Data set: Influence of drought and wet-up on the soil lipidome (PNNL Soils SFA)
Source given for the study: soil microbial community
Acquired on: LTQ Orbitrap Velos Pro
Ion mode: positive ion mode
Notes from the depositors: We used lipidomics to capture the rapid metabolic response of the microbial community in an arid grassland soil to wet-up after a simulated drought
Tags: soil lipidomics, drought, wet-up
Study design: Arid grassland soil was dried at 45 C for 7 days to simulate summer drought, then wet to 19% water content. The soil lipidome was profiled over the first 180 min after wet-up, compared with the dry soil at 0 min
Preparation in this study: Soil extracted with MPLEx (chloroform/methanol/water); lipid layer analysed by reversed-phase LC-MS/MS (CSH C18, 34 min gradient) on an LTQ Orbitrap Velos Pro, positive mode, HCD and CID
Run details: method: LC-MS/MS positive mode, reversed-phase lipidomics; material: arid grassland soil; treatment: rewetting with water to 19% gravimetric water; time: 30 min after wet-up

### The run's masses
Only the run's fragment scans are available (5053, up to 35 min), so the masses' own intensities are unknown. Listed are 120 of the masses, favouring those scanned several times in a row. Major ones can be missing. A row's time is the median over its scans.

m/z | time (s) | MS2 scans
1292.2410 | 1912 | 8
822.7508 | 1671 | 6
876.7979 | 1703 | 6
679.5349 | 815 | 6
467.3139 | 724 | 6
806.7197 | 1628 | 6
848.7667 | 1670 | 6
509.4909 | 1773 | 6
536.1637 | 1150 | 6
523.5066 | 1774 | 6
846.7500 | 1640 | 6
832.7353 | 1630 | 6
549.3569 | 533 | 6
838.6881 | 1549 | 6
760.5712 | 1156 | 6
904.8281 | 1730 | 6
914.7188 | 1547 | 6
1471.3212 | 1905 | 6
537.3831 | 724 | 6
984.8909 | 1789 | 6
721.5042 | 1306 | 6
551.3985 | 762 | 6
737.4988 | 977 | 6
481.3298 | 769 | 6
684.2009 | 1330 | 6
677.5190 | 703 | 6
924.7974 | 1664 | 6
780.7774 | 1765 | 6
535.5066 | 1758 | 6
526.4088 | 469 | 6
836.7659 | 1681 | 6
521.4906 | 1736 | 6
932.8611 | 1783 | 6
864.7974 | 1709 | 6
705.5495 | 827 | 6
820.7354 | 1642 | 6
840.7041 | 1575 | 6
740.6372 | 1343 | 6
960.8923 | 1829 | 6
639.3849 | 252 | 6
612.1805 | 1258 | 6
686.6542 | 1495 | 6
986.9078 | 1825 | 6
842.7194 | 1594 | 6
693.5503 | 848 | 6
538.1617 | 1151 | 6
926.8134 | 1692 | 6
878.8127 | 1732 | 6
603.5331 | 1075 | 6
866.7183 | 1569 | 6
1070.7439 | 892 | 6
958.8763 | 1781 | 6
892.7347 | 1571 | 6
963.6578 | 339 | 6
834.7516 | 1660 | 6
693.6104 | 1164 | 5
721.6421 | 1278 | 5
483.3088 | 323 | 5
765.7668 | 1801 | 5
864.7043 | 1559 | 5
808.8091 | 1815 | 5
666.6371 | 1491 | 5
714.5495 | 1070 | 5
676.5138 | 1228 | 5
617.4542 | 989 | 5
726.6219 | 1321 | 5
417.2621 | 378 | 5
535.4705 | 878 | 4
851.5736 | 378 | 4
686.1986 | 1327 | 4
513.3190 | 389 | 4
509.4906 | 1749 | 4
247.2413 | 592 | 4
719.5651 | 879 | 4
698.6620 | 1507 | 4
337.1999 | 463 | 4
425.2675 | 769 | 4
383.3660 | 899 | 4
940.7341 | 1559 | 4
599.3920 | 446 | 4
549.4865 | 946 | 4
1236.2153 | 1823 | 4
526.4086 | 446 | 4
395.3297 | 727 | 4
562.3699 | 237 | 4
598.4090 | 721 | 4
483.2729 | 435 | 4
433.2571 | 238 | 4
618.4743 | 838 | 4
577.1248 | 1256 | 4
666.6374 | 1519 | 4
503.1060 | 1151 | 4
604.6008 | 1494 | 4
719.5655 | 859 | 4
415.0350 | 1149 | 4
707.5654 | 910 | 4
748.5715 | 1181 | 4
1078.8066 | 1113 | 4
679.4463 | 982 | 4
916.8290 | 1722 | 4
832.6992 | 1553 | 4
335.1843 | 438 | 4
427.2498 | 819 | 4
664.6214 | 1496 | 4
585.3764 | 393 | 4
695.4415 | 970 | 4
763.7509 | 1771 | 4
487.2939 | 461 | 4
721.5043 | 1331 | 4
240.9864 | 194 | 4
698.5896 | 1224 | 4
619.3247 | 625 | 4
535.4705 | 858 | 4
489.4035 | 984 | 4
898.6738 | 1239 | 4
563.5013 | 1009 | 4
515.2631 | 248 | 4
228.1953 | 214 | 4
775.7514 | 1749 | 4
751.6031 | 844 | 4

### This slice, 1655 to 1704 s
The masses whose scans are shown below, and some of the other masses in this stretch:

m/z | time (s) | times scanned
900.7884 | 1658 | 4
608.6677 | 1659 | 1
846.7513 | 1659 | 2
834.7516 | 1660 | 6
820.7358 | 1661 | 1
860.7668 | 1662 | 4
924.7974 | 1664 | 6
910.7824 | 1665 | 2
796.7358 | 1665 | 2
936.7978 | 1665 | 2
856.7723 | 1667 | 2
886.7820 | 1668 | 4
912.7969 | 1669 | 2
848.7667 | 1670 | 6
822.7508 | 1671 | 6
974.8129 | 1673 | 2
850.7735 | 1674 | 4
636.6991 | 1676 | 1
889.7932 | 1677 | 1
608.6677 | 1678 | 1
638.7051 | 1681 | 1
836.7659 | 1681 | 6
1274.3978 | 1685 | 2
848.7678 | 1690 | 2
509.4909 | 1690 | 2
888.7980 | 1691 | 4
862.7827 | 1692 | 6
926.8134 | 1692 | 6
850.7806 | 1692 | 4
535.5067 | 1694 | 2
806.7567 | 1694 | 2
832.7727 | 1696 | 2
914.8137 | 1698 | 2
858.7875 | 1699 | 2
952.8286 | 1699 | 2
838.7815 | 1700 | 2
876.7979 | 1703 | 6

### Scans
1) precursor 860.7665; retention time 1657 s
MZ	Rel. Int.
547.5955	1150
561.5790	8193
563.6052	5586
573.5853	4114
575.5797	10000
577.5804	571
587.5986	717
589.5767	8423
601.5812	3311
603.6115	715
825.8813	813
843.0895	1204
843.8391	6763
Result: Best ion formula, uncertain: C54H102NO6+.

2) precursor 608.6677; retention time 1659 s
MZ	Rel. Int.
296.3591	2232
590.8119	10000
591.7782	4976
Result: Best ion formula, uncertain: C41H86NO+. A better scan would help confirm this.

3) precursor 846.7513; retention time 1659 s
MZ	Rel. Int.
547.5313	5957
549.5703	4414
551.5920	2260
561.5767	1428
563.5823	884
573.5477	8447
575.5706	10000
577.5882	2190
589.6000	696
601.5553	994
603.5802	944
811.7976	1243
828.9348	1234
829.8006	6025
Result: Best ion formula, uncertain: C53H100NO6+.

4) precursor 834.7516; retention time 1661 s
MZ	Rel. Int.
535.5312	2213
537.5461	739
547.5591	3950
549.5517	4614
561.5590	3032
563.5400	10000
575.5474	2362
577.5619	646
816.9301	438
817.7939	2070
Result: Best ion formula, uncertain: C52H100NO6+.

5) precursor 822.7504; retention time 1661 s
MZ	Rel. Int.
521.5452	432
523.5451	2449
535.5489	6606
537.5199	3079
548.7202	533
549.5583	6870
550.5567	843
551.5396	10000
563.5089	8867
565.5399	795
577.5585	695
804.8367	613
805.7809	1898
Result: Likely formula C51H96O6 ([M+NH4]+, ion C51H100NO6+).

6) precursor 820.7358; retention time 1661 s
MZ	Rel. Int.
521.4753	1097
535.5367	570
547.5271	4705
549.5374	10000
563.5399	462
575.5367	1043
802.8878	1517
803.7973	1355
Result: Best ion formula, uncertain: C51H98NO6+. A better scan would help confirm this.

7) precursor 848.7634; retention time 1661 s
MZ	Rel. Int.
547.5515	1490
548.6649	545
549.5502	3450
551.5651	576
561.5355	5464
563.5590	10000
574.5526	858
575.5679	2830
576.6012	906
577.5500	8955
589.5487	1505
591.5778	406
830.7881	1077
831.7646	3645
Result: The ion is C53H102NO6+. A better scan would help confirm this.

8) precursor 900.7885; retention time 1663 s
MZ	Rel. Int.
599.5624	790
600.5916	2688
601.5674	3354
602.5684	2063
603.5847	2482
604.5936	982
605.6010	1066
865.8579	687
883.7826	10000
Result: Best ion formula, uncertain: C57H104NO6+. The selected precursor is its M+2 isotope peak.

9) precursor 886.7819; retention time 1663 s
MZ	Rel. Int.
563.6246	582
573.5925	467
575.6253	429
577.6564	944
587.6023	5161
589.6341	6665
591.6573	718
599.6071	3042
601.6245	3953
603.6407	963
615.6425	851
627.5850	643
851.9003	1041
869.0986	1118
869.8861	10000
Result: Best ion formula, uncertain: C56H104NO6+.

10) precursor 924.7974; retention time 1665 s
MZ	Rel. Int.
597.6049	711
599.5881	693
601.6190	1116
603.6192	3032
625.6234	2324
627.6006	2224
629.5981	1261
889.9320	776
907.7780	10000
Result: Best ion formula, uncertain: C59H106NO6+.

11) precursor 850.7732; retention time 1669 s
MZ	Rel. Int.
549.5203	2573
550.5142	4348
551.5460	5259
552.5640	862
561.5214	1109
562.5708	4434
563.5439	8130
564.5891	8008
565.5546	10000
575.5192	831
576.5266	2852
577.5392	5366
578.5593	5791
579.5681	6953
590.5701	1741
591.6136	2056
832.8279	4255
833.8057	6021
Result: The ion is C53H102NO6+. The selected precursor is its M+2 isotope peak.

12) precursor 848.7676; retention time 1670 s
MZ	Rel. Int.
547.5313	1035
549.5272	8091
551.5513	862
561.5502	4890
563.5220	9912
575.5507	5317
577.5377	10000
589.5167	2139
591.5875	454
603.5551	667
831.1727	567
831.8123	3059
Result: Best ion formula, uncertain: C53H102NO6+.

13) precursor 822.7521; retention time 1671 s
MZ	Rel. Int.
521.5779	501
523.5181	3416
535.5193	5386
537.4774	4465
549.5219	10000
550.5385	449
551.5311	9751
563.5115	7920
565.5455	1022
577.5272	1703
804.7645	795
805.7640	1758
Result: Likely formula C51H96O6 ([M+NH4]+, ion C51H100NO6+).

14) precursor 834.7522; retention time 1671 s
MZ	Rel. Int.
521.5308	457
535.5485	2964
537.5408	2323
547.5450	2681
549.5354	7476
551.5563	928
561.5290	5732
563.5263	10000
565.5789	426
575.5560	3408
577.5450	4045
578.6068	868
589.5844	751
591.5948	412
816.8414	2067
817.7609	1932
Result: Best ion formula, uncertain: C52H100NO6+.

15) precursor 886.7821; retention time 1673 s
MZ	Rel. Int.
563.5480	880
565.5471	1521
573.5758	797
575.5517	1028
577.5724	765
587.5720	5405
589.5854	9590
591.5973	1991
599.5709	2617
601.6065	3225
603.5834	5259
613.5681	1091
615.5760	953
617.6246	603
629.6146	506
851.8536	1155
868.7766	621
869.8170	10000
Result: Best ion formula, uncertain: C56H104NO6+. Much of the strong signal is not assigned to this ion.

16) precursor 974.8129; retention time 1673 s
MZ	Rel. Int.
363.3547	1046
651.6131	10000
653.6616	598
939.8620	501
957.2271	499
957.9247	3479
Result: Best ion formula, uncertain: C63H108NO6+. (p = 0.86)

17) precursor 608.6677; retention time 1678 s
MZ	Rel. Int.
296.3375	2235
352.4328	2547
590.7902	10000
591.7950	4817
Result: Likely inorganic or metal-containing ion. (p = 0.80)

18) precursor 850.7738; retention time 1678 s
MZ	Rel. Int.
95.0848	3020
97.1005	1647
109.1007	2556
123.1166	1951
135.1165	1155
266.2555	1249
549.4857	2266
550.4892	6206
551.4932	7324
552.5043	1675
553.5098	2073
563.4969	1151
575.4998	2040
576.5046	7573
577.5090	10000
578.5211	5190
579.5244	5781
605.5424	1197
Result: The ion is C53H102NO6+. The selected precursor is its M+2 isotope peak.

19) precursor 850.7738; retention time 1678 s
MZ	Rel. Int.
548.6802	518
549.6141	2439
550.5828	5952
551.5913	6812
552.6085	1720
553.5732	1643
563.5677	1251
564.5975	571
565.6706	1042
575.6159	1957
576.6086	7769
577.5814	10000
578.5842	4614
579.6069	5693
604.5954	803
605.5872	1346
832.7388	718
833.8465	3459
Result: Best ion formula, uncertain: C53H102NO6+. The selected precursor is its M+2 isotope peak.

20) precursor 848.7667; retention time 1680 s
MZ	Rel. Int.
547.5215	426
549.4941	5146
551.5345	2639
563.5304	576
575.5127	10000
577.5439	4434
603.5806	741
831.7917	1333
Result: The ion is C53H102NO6+.

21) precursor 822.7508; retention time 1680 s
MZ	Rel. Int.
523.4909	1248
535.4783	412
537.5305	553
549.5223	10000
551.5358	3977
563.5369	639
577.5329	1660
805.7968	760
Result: Best ion formula, uncertain: C51H100NO6+.
Assigned peaks:
- 549.5223 = C36H69O3+
- 551.5358 = C36H71O3+
- 563.5369 = C37H71O3+

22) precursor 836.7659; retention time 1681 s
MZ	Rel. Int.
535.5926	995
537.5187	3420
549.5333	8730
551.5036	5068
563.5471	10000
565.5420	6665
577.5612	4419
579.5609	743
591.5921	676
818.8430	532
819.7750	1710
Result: Best ion formula, uncertain: C52H102NO6+.

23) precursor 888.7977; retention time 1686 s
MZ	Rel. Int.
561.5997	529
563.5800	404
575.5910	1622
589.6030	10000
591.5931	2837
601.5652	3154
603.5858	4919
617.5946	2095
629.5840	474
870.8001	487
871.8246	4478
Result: Best ion formula, uncertain: C56H106NO6+. A better scan would help confirm this.

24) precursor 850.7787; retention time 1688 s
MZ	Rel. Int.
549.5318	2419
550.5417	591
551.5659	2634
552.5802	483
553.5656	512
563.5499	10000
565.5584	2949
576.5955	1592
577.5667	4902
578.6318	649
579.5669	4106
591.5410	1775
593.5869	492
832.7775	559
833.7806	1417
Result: Best ion formula, uncertain: C53H104NO6+. A better scan would help confirm this.

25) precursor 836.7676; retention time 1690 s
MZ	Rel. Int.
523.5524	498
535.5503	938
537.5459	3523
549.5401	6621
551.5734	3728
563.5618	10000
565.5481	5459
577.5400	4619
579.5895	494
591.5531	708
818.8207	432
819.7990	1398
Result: Best ion formula, uncertain: C52H102NO6+. (p = 0.52).
Assigned peaks:
- 551.5734 = C37H75O2+

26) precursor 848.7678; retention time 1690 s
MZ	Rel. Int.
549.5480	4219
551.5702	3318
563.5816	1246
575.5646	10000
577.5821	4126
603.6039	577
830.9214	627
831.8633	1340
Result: Best ion formula, uncertain: C53H102NO6+.

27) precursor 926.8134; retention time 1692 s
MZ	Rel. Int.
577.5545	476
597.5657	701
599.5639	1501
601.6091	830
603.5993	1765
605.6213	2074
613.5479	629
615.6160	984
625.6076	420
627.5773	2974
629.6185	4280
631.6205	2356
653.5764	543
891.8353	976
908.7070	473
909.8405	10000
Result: Best ion formula, uncertain: C59H108NO6+.

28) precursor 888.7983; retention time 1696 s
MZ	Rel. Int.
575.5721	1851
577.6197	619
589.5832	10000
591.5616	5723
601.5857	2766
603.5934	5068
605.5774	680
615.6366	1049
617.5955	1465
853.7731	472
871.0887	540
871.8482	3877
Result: The ion is C56H106NO6+. A better scan would help confirm this.

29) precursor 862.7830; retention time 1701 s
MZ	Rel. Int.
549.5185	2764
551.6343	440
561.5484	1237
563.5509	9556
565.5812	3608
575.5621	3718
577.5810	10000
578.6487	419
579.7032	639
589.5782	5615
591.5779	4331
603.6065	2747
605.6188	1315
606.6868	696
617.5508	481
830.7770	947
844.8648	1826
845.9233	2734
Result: Best ion formula, uncertain: C54H104NO6+.

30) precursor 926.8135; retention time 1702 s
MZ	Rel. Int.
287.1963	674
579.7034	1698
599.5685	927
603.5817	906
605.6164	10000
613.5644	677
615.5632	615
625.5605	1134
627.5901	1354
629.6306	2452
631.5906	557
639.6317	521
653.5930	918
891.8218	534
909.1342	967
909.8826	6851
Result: Best ion formula, uncertain: C59H108NO6+.

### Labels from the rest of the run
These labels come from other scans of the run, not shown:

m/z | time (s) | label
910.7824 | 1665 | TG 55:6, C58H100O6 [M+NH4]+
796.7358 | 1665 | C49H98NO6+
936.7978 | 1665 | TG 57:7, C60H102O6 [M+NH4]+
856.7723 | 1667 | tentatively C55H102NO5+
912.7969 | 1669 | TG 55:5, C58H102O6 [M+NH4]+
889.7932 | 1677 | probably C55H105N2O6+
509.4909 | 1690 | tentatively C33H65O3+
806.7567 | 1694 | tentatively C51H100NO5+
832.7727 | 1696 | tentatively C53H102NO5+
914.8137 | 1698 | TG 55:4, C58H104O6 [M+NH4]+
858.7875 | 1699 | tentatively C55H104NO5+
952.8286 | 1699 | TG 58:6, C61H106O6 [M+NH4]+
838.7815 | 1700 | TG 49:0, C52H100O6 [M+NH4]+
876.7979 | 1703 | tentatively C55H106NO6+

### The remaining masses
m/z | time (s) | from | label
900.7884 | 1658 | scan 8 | perhaps an isotope peak of C57H104NO6+
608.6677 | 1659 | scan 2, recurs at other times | tentatively C41H86NO+ (perhaps background, or a peak's tail)
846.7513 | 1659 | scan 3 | tentatively C53H100NO6+
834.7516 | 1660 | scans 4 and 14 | tentatively C52H100NO6+
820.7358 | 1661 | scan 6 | tentatively C51H98NO6+
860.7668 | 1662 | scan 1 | tentatively C54H102NO6+
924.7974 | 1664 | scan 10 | tentatively C59H106NO6+
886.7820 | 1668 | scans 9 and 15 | tentatively C56H104NO6+
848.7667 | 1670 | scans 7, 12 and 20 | probably C53H102NO6+
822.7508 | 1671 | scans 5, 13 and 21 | probably C51H96O6 [M+NH4]+
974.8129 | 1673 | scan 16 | tentatively C63H108NO6+
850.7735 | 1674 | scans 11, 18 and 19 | perhaps an isotope peak of C53H102NO6+
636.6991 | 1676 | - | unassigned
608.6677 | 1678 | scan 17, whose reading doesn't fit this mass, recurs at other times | unassigned (perhaps background, or a peak's tail)
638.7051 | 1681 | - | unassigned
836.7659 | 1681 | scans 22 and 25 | tentatively C52H102NO6+
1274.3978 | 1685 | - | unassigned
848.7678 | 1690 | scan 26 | tentatively C53H102NO6+
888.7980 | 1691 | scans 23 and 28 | tentatively C56H106NO6+
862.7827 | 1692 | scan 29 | tentatively C54H104NO6+
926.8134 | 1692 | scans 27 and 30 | tentatively C59H108NO6+
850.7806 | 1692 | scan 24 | tentatively C53H104NO6+
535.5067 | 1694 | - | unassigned